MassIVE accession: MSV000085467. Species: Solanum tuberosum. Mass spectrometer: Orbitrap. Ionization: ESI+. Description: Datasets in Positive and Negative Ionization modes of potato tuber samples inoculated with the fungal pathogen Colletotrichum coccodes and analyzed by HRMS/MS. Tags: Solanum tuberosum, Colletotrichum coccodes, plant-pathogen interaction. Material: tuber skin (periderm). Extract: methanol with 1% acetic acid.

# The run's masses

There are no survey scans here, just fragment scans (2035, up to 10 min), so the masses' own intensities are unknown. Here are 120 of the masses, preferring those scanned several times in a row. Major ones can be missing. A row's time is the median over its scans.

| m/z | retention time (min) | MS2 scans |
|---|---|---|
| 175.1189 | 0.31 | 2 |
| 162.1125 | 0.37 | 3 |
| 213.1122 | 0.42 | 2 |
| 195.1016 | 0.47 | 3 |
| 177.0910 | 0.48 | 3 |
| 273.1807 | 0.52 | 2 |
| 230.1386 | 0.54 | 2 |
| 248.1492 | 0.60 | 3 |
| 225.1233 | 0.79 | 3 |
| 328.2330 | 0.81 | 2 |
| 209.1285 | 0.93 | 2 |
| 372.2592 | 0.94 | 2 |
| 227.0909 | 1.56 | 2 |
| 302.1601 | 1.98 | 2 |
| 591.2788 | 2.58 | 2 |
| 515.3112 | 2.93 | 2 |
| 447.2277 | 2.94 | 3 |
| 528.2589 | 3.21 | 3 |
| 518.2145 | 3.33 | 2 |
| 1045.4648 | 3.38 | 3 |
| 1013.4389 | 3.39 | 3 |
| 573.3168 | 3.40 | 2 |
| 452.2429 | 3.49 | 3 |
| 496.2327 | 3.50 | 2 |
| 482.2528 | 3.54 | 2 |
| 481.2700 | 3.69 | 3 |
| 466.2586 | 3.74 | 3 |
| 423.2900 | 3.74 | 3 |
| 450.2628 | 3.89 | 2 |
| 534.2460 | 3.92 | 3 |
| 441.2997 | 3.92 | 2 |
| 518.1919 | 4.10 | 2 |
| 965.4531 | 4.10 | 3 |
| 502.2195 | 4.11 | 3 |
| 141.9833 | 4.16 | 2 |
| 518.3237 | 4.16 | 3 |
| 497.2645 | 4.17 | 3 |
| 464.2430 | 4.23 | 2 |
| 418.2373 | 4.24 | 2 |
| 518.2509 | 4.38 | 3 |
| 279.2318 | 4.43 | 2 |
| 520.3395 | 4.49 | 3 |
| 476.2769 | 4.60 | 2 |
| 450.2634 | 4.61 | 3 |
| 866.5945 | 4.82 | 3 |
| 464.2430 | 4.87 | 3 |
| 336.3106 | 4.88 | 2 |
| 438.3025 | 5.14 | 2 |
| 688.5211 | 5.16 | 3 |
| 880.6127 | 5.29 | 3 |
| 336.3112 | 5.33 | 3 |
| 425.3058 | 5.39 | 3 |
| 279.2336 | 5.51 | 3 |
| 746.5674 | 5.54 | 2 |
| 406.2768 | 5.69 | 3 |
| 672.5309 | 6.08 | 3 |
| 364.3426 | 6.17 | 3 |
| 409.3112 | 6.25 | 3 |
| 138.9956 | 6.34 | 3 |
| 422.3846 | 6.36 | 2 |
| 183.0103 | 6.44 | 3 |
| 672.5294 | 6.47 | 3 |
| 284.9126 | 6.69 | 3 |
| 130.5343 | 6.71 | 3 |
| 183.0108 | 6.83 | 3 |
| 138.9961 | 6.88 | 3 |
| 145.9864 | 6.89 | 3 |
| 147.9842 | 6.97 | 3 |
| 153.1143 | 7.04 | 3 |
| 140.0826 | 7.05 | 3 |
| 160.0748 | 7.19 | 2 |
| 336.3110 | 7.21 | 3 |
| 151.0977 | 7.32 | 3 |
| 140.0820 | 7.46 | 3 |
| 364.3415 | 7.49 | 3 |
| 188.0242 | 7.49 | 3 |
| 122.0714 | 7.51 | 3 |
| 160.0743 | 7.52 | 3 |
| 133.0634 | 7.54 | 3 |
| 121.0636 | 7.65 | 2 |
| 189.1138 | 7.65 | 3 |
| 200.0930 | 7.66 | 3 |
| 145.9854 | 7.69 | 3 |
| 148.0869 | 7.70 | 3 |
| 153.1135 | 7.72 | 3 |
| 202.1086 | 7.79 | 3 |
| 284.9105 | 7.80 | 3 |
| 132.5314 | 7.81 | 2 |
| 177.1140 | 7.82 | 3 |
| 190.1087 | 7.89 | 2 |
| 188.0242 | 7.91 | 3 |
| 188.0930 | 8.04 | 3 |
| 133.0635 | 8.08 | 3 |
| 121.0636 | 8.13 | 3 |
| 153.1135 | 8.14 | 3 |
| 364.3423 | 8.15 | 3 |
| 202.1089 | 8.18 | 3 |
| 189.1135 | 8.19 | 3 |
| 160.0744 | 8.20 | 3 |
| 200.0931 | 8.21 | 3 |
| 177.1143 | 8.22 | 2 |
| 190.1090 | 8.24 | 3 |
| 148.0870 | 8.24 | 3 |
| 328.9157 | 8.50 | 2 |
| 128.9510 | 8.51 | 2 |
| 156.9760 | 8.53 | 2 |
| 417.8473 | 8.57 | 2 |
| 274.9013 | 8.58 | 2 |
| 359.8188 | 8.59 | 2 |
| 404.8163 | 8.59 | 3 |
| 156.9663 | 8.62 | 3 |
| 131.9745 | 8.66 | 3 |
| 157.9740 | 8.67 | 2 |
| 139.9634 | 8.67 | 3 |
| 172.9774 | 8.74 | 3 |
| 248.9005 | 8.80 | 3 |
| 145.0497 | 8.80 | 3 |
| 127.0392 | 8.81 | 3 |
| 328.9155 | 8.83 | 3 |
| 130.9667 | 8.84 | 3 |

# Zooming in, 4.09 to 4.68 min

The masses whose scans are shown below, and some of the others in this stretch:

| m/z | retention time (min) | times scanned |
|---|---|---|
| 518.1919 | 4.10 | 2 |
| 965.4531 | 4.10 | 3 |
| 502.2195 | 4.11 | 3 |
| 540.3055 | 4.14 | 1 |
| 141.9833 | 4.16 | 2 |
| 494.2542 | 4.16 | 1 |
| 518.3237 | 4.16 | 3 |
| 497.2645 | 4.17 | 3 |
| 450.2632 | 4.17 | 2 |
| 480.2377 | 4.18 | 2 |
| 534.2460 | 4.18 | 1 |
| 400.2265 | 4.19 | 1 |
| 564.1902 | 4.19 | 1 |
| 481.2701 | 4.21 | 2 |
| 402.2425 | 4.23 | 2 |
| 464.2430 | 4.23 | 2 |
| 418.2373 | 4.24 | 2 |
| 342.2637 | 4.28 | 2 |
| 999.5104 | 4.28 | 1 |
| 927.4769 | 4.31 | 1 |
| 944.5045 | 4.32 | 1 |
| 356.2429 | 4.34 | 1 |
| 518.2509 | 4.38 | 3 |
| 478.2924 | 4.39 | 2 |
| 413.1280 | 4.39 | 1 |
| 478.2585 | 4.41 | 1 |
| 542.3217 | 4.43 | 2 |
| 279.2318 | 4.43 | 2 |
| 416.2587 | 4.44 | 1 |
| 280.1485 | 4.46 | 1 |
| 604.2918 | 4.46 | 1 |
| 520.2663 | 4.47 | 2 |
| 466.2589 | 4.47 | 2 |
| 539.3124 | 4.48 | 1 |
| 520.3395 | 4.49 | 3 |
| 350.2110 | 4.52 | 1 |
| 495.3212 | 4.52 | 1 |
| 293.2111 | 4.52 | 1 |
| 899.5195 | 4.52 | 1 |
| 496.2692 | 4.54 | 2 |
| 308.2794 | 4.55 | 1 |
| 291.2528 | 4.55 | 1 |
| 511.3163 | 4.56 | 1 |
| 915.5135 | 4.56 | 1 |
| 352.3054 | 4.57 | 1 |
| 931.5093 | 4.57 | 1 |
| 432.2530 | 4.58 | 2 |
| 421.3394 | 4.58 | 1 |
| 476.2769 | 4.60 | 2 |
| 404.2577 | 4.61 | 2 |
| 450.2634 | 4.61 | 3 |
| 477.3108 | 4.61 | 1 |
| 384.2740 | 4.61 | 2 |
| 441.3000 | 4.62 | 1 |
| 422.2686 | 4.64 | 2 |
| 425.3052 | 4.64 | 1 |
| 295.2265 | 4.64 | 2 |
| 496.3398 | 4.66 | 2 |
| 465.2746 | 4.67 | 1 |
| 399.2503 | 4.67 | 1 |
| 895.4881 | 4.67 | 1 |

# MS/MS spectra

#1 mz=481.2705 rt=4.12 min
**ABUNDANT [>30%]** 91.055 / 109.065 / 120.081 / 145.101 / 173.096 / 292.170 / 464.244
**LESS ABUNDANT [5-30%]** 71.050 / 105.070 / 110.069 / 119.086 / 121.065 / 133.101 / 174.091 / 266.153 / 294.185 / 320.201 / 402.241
Ion C28H37N2O5+, likely [M+NH4]+ of C28H33NO5; structure open.
Annotated peaks: m/z 71.050 C4H7O+; m/z 91.055 C7H7+; m/z 105.070 C8H9+; m/z 109.065 C7H9O+; m/z 119.086 C9H11+; m/z 120.081 C8H10N+; m/z 121.065 C8H9O+; m/z 133.101 C10H13+; m/z 145.101 C11H13+; m/z 173.096 C12H13O+; m/z 174.091 C11H12NO+; m/z 292.170 C20H22NO+ (C8H15NO4 lost); m/z 320.201 C22H26NO+ (C6H11NO4 lost); m/z 402.241 C24H34O5+•; m/z 464.244 C28H34NO5+ (NH3 lost)
Ranked candidates for C28H33NO5 [M+NH4]+: cytochalasin Z16, CC1=CC2C=CCC(C)C(=O)C(C)C=COC(=O)OC23C(=O)NC(Cc2ccccc2)C3C1C (0.21); other (0.79)

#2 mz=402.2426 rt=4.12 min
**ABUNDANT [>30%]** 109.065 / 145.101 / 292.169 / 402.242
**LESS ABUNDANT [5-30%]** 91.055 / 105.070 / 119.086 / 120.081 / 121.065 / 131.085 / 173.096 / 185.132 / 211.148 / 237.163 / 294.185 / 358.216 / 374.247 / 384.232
Ion formula C27H32NO2+; adduct and structure open.
Annotated peaks: m/z 91.055 C7H7+; m/z 105.070 C8H9+; m/z 109.065 C7H9O+; m/z 119.086 C9H11+; m/z 120.081 C8H10N+; m/z 121.065 C8H9O+; m/z 131.085 C10H11+; m/z 145.101 C11H13+; m/z 173.096 C12H13O+; m/z 185.132 C14H17+; m/z 292.169 C20H22NO+ (C7H10O lost); m/z 294.185 C20H24NO+ (C7H8O lost); m/z 384.232 C27H30NO+ (H2O lost); m/z 402.242 precursor

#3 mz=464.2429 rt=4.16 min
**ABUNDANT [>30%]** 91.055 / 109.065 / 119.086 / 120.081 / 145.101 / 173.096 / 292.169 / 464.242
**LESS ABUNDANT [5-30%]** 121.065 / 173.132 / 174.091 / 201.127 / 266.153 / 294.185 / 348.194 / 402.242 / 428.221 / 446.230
Elutes with scan 1, and together they fit one molecule, C28H33NO5, as [M+NH4]+ there and [M+H]+ here. That would make the ion C28H34NO5+.
Annotated peaks: m/z 91.055 C7H7+; m/z 109.065 C7H9O+; m/z 119.086 C9H11+; m/z 120.081 C8H10N+; m/z 121.065 C8H9O+; m/z 145.101 C11H13+; m/z 173.096 C12H13O+; m/z 173.132 C13H17+; m/z 174.091 C11H12NO+; m/z 201.127 C14H17O+; m/z 294.185 C20H24NO+ (C8H10O4 lost); m/z 348.194 C20H28O5+•; m/z 402.242 C27H32NO2+ (CH2O3 lost); m/z 464.242 precursor
Ranked candidates for C28H33NO5 [M+H]+: Arundisin F, CC1=CCOC(=O)OC23C(=O)NC(Cc4ccccc4)C2C(C)C(C)=CC3C=CCC(C)C1=O (0.25); CC1=CCC(=O)OC23C(=O)NC(Cc4ccccc4)C2C(C)C2(C)OC2C3C=CCC(C)C1=O (0.05); other (0.70)

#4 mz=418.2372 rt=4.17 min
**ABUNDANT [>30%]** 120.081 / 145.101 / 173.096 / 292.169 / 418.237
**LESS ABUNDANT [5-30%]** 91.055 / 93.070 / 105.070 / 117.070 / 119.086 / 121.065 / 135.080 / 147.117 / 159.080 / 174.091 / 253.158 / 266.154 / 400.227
Ion formula C27H32NO3+; adduct and structure open.
Annotated peaks: m/z 91.055 C7H7+; m/z 93.070 C7H9+; m/z 105.070 C8H9+; m/z 117.070 C9H9+; m/z 119.086 C9H11+; m/z 120.081 C8H10N+; m/z 121.065 C8H9O+; m/z 135.080 C9H11O+; m/z 145.101 C11H13+; m/z 147.117 C11H15+; m/z 173.096 C12H13O+; m/z 174.091 C11H12NO+; m/z 253.158 C18H21O+ (C9H11NO2 lost); m/z 266.154 C18H20NO+ (C9H12O2 lost); m/z 292.169 C20H22NO+ (C7H10O2 lost); m/z 400.227 C27H30NO2+ (H2O lost); m/z 418.237 precursor

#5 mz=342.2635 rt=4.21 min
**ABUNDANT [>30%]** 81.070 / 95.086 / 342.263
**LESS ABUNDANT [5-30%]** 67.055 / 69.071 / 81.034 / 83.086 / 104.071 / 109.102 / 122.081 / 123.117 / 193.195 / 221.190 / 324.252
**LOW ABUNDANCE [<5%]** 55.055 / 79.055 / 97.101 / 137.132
Ion formula C19H36NO4+; adduct and structure open.
Annotated peaks: m/z 67.055 C5H7+; m/z 69.071 C5H9+; m/z 81.034 C5H5O+; m/z 81.070 C6H9+; m/z 83.086 C6H11+; m/z 95.086 C7H11+; m/z 97.101 C7H13+; m/z 104.071 C4H10NO2+; m/z 109.102 C8H13+; m/z 122.081 C4H12NO3+; m/z 123.117 C9H15+; m/z 193.195 C14H25+ (C5H11NO4 lost); m/z 221.190 C15H25O+ (C4H11NO3 lost); m/z 342.263 precursor

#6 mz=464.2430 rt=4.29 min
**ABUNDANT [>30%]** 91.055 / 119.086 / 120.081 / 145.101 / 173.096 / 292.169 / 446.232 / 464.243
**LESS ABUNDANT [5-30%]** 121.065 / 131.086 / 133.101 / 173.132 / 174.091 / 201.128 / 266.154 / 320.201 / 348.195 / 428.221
Appears at about the same time as scan 1, and together they fit one molecule, C28H33NO5, as [M+NH4]+ there and [M+H]+ here. So this ion is probably C28H34NO5+.
Annotated peaks: m/z 91.055 C7H7+; m/z 119.086 C9H11+; m/z 120.081 C8H10N+; m/z 121.065 C8H9O+; m/z 131.086 C10H11+; m/z 133.101 C10H13+; m/z 145.101 C11H13+; m/z 173.096 C12H13O+; m/z 173.132 C13H17+; m/z 174.091 C11H12NO+; m/z 201.128 C14H17O+; m/z 266.154 C18H20NO+ (C10H14O4 lost); m/z 292.169 C20H22NO+ (C8H12O4 lost); m/z 320.201 C22H26NO+ (C6H8O4 lost); m/z 348.195 C23H26NO2+ (C5H8O3 lost); m/z 446.232 C28H32NO4+ (H2O lost); m/z 464.243 precursor

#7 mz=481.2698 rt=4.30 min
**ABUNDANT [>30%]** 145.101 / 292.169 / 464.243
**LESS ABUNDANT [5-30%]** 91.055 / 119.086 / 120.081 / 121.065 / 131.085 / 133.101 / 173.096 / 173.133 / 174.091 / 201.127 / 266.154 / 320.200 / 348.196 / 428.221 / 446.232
Ion C28H37N2O5+, likely [M+NH4]+ of C28H33NO5; structure open.
Annotated peaks: m/z 91.055 C7H7+; m/z 119.086 C9H11+; m/z 120.081 C8H10N+; m/z 121.065 C8H9O+; m/z 131.085 C10H11+; m/z 133.101 C10H13+; m/z 145.101 C11H13+; m/z 173.096 C12H13O+; m/z 173.133 C13H17+; m/z 174.091 C11H12NO+; m/z 201.127 C14H17O+; m/z 266.154 C18H20NO+; m/z 292.169 C20H22NO+ (C8H15NO4 lost); m/z 348.196 C23H26NO2+ (C5H11NO3 lost); m/z 428.221 C28H30NO3+ (2 H2O + NH3 lost); m/z 446.232 C28H32NO4+ (H2O + NH3 lost); m/z 464.243 C28H34NO5+ (NH3 lost)
Ranked candidates for C28H33NO5 [M+NH4]+: Arthriniumnin B, CC1=CC2C=CCC(C)C(=O)C3(C)OC3CC(=O)OC23C(=O)NC(Cc2ccccc2)C3C1C (0.06); Arundisin F, CC1=CCOC(=O)OC23C(=O)NC(Cc4ccccc4)C2C(C)C(C)=CC3C=CCC(C)C1=O (0.06); CC1=CC2C=CCC(C)C(=O)C(C)(O)C=CC(=O)OC23C(=O)NC(Cc2ccccc2)C3C1C (in silico) (0.03); other (0.85)

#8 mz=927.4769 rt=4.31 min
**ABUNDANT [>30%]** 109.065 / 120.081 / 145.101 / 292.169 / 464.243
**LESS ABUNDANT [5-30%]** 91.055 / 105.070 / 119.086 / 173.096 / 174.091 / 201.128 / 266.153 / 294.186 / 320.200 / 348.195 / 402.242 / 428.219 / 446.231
Ion C56H67N2O10+, likely [2M+H]+ of C28H33NO5; structure open. This ion alone may not settle the call.
Annotated peaks: m/z 91.055 C7H7+; m/z 105.070 C8H9+; m/z 109.065 C7H9O+; m/z 119.086 C9H11+; m/z 120.081 C8H10N+; m/z 145.101 C11H13+; m/z 173.096 C12H13O+; m/z 174.091 C11H12NO+; m/z 201.128 C14H17O+; m/z 292.169 C20H22NO+; m/z 294.186 C20H24NO+; m/z 320.200 C22H26NO+; m/z 348.195 C20H28O5+•; m/z 402.242 C27H32NO2+; m/z 428.219 C25H32O6+•; m/z 446.231 C25H34O7+•; m/z 464.243 C28H34NO5+

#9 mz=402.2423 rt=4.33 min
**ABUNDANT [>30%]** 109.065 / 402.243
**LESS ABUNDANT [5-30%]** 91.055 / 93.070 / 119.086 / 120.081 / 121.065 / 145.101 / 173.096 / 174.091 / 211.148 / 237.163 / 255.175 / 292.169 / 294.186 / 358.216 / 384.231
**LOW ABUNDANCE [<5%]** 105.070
Ion formula C27H32NO2+; adduct and structure open.
Annotated peaks: m/z 91.055 C7H7+; m/z 93.070 C7H9+; m/z 105.070 C8H9+; m/z 109.065 C7H9O+; m/z 119.086 C9H11+; m/z 120.081 C8H10N+; m/z 121.065 C8H9O+; m/z 145.101 C11H13+; m/z 173.096 C12H13O+; m/z 174.091 C11H12NO+; m/z 211.148 C16H19+ (C11H13NO2 lost); m/z 255.175 C18H23O+ (C9H9NO lost); m/z 292.169 C20H22NO+ (C7H10O lost); m/z 294.186 C20H24NO+ (C7H8O lost); m/z 358.216 C25H28NO+ (C2H4O lost); m/z 402.243 precursor

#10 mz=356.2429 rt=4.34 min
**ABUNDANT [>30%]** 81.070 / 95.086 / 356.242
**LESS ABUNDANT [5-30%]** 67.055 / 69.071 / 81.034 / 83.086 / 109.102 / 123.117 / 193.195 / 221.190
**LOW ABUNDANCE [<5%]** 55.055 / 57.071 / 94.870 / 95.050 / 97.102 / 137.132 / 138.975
Tentative composition C19H34NO5+. This spectrum alone may not be enough to confirm it.
Annotated peaks: m/z 67.055 C5H7+; m/z 69.071 C5H9+; m/z 81.034 C5H5O+; m/z 81.070 C6H9+; m/z 83.086 C6H11+; m/z 95.086 C7H11+; m/z 109.102 C8H13+; m/z 123.117 C9H15+; m/z 193.195 C14H25+ (C5H9NO5 lost); m/z 221.190 C15H25O+ (C4H9NO4 lost); m/z 356.242 precursor

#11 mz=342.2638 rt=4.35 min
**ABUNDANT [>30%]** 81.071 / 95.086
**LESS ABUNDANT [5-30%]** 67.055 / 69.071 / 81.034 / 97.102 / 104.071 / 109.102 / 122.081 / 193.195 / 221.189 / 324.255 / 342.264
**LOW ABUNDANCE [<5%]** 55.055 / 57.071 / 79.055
Ion formula C19H36NO4+; adduct and structure open.
Annotated peaks: m/z 57.071 C4H9+; m/z 67.055 C5H7+; m/z 69.071 C5H9+; m/z 79.055 C6H7+; m/z 81.034 C5H5O+; m/z 81.071 C6H9+; m/z 95.086 C7H11+; m/z 97.102 C7H13+; m/z 104.071 C4H10NO2+; m/z 109.102 C8H13+; m/z 122.081 C4H12NO3+; m/z 193.195 C14H25+ (C5H11NO4 lost); m/z 324.255 C19H34NO3+ (H2O lost); m/z 342.264 precursor

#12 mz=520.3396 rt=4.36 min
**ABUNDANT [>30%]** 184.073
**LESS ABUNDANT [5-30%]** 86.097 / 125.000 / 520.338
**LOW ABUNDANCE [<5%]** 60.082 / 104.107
LPC 18:2, C26H50NO7P, [M+H]+; lysophosphatidylcholine by its class-specific fragments.
Annotated peaks: m/z 60.082 C3H10N+; m/z 86.097 C5H12N+; m/z 125.000 C2H6O4P+; m/z 184.073 C5H15NO4P+; m/z 520.338 precursor

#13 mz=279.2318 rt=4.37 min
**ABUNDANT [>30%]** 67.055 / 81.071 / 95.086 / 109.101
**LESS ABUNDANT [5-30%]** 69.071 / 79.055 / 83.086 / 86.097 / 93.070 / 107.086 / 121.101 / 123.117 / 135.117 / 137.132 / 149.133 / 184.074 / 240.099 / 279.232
[M+H]+ of FA 18:3, C18H30O2; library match, given at the level the spectrum supports. Class: fatty acid.
Annotated peaks: m/z 67.055 C5H7+; m/z 69.071 C5H9+; m/z 79.055 C6H7+; m/z 81.071 C6H9+ (C12H22O2 lost); m/z 83.086 C6H11+ (C12H20O2 lost); m/z 93.070 C7H9+ (C11H22O2 lost); m/z 95.086 C7H11+ (C11H20O2 lost); m/z 107.086 C8H11+ (C10H20O2 lost); m/z 109.101 C8H13+ (C10H18O2 lost); m/z 121.101 C9H13+ (C9H18O2 lost); m/z 123.117 C9H15+ (C9H16O2 lost); m/z 135.117 C10H15+ (C8H16O2 lost); m/z 137.132 C10H17+ (C8H14O2 lost); m/z 149.133 C11H17+ (C7H14O2 lost); m/z 279.232 precursor

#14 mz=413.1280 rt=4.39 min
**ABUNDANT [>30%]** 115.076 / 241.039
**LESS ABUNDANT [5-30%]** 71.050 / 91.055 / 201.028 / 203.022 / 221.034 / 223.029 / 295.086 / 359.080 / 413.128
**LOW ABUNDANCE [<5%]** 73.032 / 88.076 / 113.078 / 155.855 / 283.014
[M+H]+ of C20H17F5N2O2: cyflufenamid, O=C(Cc1ccccc1)NC(=NOCC1CC1)c1c(C(F)(F)F)ccc(F)c1F. Likely class: Benzene and substituted derivatives.
Annotated peaks: m/z 71.050 C4H7O+ (piece *OCC1CC1); m/z 115.076 C6H11O2+; m/z 201.028 C8H4F3N2O+; m/z 221.034 C11H4F3N2+ (C9H14F2O2 lost); m/z 283.014 C12H3F4N2O2+ (C8H15F lost); m/z 413.128 precursor
Ranked candidates for C20H17F5N2O2 [M+H]+: cyflufenamid, O=C(Cc1ccccc1)NC(=NOCC1CC1)c1c(C(F)(F)F)ccc(F)c1F (0.97); other (0.03)

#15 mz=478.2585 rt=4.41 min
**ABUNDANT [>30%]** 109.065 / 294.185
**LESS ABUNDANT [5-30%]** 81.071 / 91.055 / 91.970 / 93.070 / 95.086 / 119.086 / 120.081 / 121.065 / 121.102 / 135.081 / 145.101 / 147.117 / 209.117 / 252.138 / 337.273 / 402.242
Ion formula C29H36NO5+; adduct and structure open.
Annotated peaks: m/z 81.071 C6H9+; m/z 91.055 C7H7+; m/z 93.070 C7H9+; m/z 95.086 C7H11+; m/z 109.065 C7H9O+; m/z 119.086 C9H11+; m/z 120.081 C8H10N+; m/z 121.065 C8H9O+; m/z 121.102 C9H13+; m/z 135.081 C9H11O+; m/z 145.101 C11H13+; m/z 147.117 C11H15+; m/z 209.117 C12H17O3+; m/z 252.138 C17H18NO+; m/z 294.185 C20H24NO+ (C9H12O4 lost)
Ranked candidates for C29H35NO5 [M+H]+: Cytochalasin A, C=C1C(C)C2C(Cc3ccccc3)NC(=O)C23OC(=O)C=CC(=O)CCCC(C)CC=CC3C1O (0.08); COC(=O)OC12C(=O)NC(Cc3ccccc3)C1C(C)C(C)=CC2C=CCC(C)c1ccc(C)o1 (in silico) (0.03); other (0.89)

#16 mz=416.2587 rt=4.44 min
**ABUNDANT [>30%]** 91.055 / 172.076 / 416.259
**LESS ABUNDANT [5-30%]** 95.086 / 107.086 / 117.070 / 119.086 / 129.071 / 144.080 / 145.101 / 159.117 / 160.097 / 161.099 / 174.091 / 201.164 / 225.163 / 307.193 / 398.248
Tentative composition C28H34NO2+. Likely class: Steroids and steroid derivatives.
Annotated peaks: m/z 91.055 C7H7+; m/z 95.086 C7H11+; m/z 107.086 C8H11+; m/z 117.070 C9H9+; m/z 119.086 C9H11+; m/z 129.071 C10H9+; m/z 144.080 C10H10N+; m/z 145.101 C11H13+; m/z 159.117 C12H15+; m/z 172.076 C11H10NO+; m/z 174.091 C11H12NO+; m/z 201.164 C15H21+; m/z 398.248 C28H32NO+ (H2O lost); m/z 416.259 precursor

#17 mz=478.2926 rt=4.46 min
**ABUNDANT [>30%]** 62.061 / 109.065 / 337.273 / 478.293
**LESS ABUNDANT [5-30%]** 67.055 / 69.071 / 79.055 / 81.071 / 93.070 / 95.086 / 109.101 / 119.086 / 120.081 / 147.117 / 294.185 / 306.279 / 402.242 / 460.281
[M+H]+ of LPE 18:2, C23H44NO7P (rule-based lipid annotation). Double-bond position and branching are not determined.
Annotated peaks: m/z 62.061 C2H8NO+; m/z 67.055 C5H7+; m/z 69.071 C5H9+; m/z 79.055 C6H7+; m/z 81.071 C6H9+; m/z 93.070 C7H9+; m/z 95.086 C7H11+; m/z 109.065 C7H9O+; m/z 109.101 C8H13+; m/z 119.086 C9H11+; m/z 120.081 C8H10N+; m/z 147.117 C11H15+; m/z 306.279 C20H36NO+ (C3H9O6P lost); m/z 402.242 C20H37NO5P+ (C3H8O2 lost); m/z 478.293 precursor

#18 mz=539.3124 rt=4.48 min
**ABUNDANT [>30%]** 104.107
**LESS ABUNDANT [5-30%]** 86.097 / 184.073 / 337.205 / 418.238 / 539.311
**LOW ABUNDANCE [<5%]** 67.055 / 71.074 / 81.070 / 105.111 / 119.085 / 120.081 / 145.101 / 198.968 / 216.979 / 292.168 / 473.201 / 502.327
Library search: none. No confident formula. Fragments with one fitting formula: 104.107 C5H14NO+, 86.097 C5H12N+. Often a marker: 104.107 (choline); isomers are possible.

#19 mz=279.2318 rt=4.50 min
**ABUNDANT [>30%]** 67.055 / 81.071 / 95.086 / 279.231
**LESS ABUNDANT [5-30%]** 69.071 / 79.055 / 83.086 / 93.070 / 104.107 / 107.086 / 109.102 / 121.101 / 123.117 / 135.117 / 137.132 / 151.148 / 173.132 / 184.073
Ion formula C18H31O2+; adduct and structure open. Likely class: Fatty Acyls.
Annotated peaks: m/z 67.055 C5H7+; m/z 69.071 C5H9+; m/z 79.055 C6H7+; m/z 81.071 C6H9+ (C12H22O2 lost); m/z 83.086 C6H11+ (C12H20O2 lost); m/z 93.070 C7H9+ (C11H22O2 lost); m/z 95.086 C7H11+ (C11H20O2 lost); m/z 107.086 C8H11+ (C10H20O2 lost); m/z 109.102 C8H13+ (C10H18O2 lost); m/z 121.101 C9H13+ (C9H18O2 lost); m/z 123.117 C9H15+ (C9H16O2 lost); m/z 135.117 C10H15+ (C8H16O2 lost); m/z 137.132 C10H17+ (C8H14O2 lost); m/z 151.148 C11H19+ (C7H12O2 lost); m/z 279.231 precursor

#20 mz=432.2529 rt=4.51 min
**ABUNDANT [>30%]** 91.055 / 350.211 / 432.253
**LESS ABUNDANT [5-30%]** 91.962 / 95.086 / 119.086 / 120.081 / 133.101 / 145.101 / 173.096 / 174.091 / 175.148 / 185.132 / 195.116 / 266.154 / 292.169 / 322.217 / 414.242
Ion formula C28H34NO3+; adduct and structure open.
Annotated peaks: m/z 91.055 C7H7+; m/z 95.086 C7H11+; m/z 119.086 C9H11+; m/z 120.081 C8H10N+; m/z 133.101 C10H13+; m/z 145.101 C11H13+; m/z 173.096 C12H13O+; m/z 174.091 C11H12NO+; m/z 175.148 C13H19+; m/z 266.154 C18H20NO+ (C10H14O2 lost); m/z 322.217 C22H28NO+ (C6H6O2 lost); m/z 350.211 C23H28NO2+ (C5H6O lost); m/z 414.242 C28H32NO2+ (H2O lost); m/z 432.253 precursor

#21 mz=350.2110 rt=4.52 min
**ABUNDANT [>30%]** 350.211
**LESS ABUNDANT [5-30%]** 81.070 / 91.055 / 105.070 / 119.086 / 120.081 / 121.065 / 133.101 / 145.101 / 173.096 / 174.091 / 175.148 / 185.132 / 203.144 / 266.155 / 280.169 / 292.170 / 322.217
Ion formula C23H28NO2+; adduct and structure open.
Annotated peaks: m/z 81.070 C6H9+; m/z 91.055 C7H7+; m/z 105.070 C8H9+; m/z 119.086 C9H11+; m/z 120.081 C8H10N+; m/z 121.065 C8H9O+; m/z 133.101 C10H13+; m/z 145.101 C11H13+; m/z 173.096 C12H13O+ (C11H15NO lost); m/z 174.091 C11H12NO+ (C12H16O lost); m/z 175.148 C13H19+ (C10H9NO2 lost); m/z 185.132 C14H17+ (C9H11NO2 lost); m/z 203.144 C14H19O+ (C9H9NO lost); m/z 266.155 C18H20NO+ (C5H8O lost); m/z 292.170 C20H22NO+ (C3H6O lost); m/z 322.217 C22H28NO+ (CO lost); m/z 350.211 precursor

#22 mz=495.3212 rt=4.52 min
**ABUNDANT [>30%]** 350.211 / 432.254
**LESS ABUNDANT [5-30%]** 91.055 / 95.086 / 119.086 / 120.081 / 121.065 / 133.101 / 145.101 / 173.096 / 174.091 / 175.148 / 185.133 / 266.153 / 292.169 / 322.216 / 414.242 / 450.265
Ion C30H43N2O4+, likely [M+NH4]+ of C30H39NO4; structure open.
Annotated peaks: m/z 91.055 C7H7+; m/z 95.086 C7H11+; m/z 119.086 C9H11+; m/z 120.081 C8H10N+; m/z 121.065 C8H9O+; m/z 133.101 C10H13+; m/z 145.101 C11H13+; m/z 173.096 C12H13O+; m/z 174.091 C11H12NO+; m/z 175.148 C13H19+; m/z 185.133 C14H17+; m/z 292.169 C20H22NO+; m/z 322.216 C19H30O4+•; m/z 350.211 C23H28NO2+ (C7H15NO2 lost); m/z 432.254 C28H34NO3+; m/z 450.265 C28H36NO4+ (C2H7N lost)

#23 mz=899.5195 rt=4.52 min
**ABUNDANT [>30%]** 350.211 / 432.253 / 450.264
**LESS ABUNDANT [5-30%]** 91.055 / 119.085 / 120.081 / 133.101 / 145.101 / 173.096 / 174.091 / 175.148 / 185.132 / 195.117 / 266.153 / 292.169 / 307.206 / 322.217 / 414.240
Ion formula C56H71N2O8+; adduct and structure open.
Annotated peaks: m/z 91.055 C7H7+; m/z 119.085 C9H11+; m/z 120.081 C8H10N+; m/z 133.101 C10H13+; m/z 145.101 C11H13+; m/z 173.096 C12H13O+; m/z 174.091 C11H12NO+; m/z 175.148 C13H19+; m/z 185.132 C14H17+; m/z 195.117 C15H15+; m/z 292.169 C17H24O4+•; m/z 307.206 C22H27O+; m/z 322.217 C22H28NO+; m/z 350.211 C23H28NO2+; m/z 432.253 C28H34NO3+; m/z 450.264 C28H36NO4+

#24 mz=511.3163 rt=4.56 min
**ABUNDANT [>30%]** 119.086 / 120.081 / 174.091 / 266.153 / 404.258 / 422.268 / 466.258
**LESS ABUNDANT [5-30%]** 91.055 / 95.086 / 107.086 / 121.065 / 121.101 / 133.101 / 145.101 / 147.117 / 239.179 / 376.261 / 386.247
Ion formula C30H43N2O5+; adduct and structure open.
Annotated peaks: m/z 91.055 C7H7+; m/z 95.086 C7H11+; m/z 107.086 C8H11+; m/z 119.086 C9H11+; m/z 120.081 C8H10N+; m/z 121.065 C8H9O+; m/z 121.101 C9H13+; m/z 133.101 C10H13+; m/z 145.101 C11H13+; m/z 147.117 C11H15+; m/z 174.091 C11H12NO+; m/z 376.261 C23H36O4+•; m/z 386.247 C24H34O4+•; m/z 404.258 C27H34NO2+ (C3H9NO3 lost)

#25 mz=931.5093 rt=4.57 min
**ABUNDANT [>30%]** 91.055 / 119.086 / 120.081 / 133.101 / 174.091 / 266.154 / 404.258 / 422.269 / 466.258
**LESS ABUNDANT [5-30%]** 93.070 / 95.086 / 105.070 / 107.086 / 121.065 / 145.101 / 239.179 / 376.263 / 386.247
Ion formula C56H71N2O10+; adduct and structure open. This ion alone may not settle the call.
Annotated peaks: m/z 91.055 C7H7+; m/z 93.070 C7H9+; m/z 95.086 C7H11+; m/z 105.070 C8H9+; m/z 107.086 C8H11+; m/z 119.086 C9H11+; m/z 120.081 C8H10N+; m/z 121.065 C8H9O+; m/z 133.101 C10H13+; m/z 145.101 C11H13+; m/z 174.091 C11H12NO+; m/z 266.154 C18H20NO+; m/z 376.263 C23H36O4+•; m/z 386.247 C27H32NO+; m/z 404.258 C27H34NO2+; m/z 422.269 C27H36NO3+; m/z 466.258 C28H36NO5+

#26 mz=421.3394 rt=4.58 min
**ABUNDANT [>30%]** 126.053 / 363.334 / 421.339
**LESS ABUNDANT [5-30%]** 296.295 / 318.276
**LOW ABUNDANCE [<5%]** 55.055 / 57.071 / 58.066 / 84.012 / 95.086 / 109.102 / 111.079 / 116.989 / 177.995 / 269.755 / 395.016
Ion formula C23H46N2NaO3+; adduct and structure open.

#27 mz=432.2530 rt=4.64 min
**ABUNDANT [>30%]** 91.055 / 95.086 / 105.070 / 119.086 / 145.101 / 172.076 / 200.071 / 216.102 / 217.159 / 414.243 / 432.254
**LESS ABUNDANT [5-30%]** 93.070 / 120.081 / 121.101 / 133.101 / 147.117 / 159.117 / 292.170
Ion formula C28H34NO3+; adduct and structure open.
Annotated peaks: m/z 91.055 C7H7+; m/z 93.070 C7H9+; m/z 95.086 C7H11+; m/z 105.070 C8H9+; m/z 119.086 C9H11+; m/z 120.081 C8H10N+; m/z 121.101 C9H13+; m/z 133.101 C10H13+; m/z 145.101 C11H13+; m/z 147.117 C11H15+; m/z 159.117 C12H15+; m/z 172.076 C11H10NO+; m/z 200.071 C12H10NO2+; m/z 216.102 C13H14NO2+; m/z 217.159 C15H21O+; m/z 292.170 C20H22NO+ (C8H12O2 lost); m/z 414.243 C28H32NO2+ (H2O lost); m/z 432.254 precursor

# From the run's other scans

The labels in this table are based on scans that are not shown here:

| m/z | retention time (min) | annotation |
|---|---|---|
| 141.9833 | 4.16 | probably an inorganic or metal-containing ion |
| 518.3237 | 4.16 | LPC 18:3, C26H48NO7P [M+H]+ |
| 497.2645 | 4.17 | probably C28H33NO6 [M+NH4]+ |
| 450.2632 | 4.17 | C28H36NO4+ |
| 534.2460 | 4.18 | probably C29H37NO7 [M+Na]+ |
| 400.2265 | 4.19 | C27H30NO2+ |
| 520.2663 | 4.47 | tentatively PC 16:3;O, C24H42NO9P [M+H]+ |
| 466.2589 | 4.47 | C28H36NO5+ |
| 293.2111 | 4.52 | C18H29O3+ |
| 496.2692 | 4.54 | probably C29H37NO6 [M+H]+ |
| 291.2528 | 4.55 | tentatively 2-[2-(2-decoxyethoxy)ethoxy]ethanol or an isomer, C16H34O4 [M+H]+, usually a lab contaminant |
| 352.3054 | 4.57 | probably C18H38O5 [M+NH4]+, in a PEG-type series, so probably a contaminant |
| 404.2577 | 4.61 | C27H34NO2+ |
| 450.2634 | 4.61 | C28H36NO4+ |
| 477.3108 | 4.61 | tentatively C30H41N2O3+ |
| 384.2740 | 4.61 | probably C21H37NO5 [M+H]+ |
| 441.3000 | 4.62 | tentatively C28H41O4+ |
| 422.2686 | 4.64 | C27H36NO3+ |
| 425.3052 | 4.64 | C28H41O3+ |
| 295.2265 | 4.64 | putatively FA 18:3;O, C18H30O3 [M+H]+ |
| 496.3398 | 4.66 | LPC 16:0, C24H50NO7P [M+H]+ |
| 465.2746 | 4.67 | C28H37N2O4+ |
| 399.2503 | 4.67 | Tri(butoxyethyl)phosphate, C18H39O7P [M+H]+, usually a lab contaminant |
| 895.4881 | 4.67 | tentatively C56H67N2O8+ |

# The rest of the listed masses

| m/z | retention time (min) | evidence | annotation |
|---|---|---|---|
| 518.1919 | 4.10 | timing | probably [M+K]+ of the molecule that gives 497.2645 (C28H33NO6) |
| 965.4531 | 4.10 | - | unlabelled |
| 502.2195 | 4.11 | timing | probably [M+Na]+ of the molecule that gives 497.2645 (C28H33NO6) |
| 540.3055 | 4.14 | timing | probably [M+Na]+ of the molecule that gives 518.3237 (LPC 18:3) |
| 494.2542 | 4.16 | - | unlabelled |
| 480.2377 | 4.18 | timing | probably [M+H]+ of the molecule that gives 497.2645 (C28H33NO6) |
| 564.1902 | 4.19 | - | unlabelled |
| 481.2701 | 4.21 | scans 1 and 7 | probably C28H33NO5 [M+NH4]+ |
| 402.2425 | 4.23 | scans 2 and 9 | C27H32NO2+ |
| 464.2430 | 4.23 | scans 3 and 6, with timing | probably [M+H]+ of the molecule that gives 481.2701 (C28H33NO5) |
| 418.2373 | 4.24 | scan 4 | C27H32NO3+ |
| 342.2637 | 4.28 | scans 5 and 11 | C19H36NO4+ |
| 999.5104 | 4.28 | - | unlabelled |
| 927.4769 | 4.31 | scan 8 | probably C28H33NO5 [2M+H]+ |
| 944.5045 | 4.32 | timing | probably [2M+NH4]+ of the molecule that gives 927.4769 (C28H33NO5) |
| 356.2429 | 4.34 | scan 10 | tentatively C19H34NO5+ |
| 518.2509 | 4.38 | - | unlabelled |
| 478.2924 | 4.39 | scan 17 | LPE 18:2, C23H44NO7P [M+H]+ |
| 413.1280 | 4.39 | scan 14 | cyflufenamid, C20H17F5N2O2 [M+H]+ |
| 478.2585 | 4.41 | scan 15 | C29H36NO5+ |
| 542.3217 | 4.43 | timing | probably [M+Na]+ of the molecule that gives 520.3395 (LPC 18:2) |
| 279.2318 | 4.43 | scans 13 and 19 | putatively FA 18:3, C18H30O2 [M+H]+ |
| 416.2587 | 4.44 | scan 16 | tentatively C28H34NO2+ |
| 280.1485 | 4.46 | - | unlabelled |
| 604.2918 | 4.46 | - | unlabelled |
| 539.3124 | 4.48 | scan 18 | unlabelled |
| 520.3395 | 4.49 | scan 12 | LPC 18:2, C26H50NO7P [M+H]+ |
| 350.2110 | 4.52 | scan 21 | C23H28NO2+ |
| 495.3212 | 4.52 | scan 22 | probably C30H39NO4 [M+NH4]+ |
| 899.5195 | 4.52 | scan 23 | C56H71N2O8+ |
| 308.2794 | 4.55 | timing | probably [M+NH4]+ of the molecule that gives 291.2528 (tentatively 2-[2-(2-decoxyethoxy)ethoxy]ethanol or an isomer), usually a lab contaminant |
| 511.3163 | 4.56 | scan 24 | C30H43N2O5+ |
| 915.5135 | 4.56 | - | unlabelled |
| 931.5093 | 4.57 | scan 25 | probably C56H71N2O10+ |
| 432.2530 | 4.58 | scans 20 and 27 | C28H34NO3+ |
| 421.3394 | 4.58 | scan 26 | probably C23H46N2NaO3+ |
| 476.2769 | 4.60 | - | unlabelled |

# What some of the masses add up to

- At 4.16 min, 2 masses probably come from one molecule, LPC 18:3 (C26H48NO7P): 518.3237 [M+H]+ and 540.3055 [M+Na]+.
- At 4.17 min, 4 masses probably come from one molecule, C28H33NO6: 497.2645 [M+NH4]+, 480.2377 [M+H]+, 502.2195 [M+Na]+ and 518.1919 [M+K]+.
- At 4.21 min, 2 masses probably come from one molecule, C28H33NO5: 481.2701 [M+NH4]+ and 464.2430 [M+H]+.
- At 4.31 min, 2 masses probably come from one molecule, C28H33NO5: 927.4769 [2M+H]+ and 944.5045 [2M+NH4]+.
- At 4.49 min, 2 masses probably come from one molecule, LPC 18:2 (C26H50NO7P): 520.3395 [M+H]+ and 542.3217 [M+Na]+.
- At 4.55 min, 2 masses probably come from one molecule, tentatively 2-[2-(2-decoxyethoxy)ethoxy]ethanol or an isomer (C16H34O4), usually a lab contaminant: 291.2528 [M+H]+ and 308.2794 [M+NH4]+.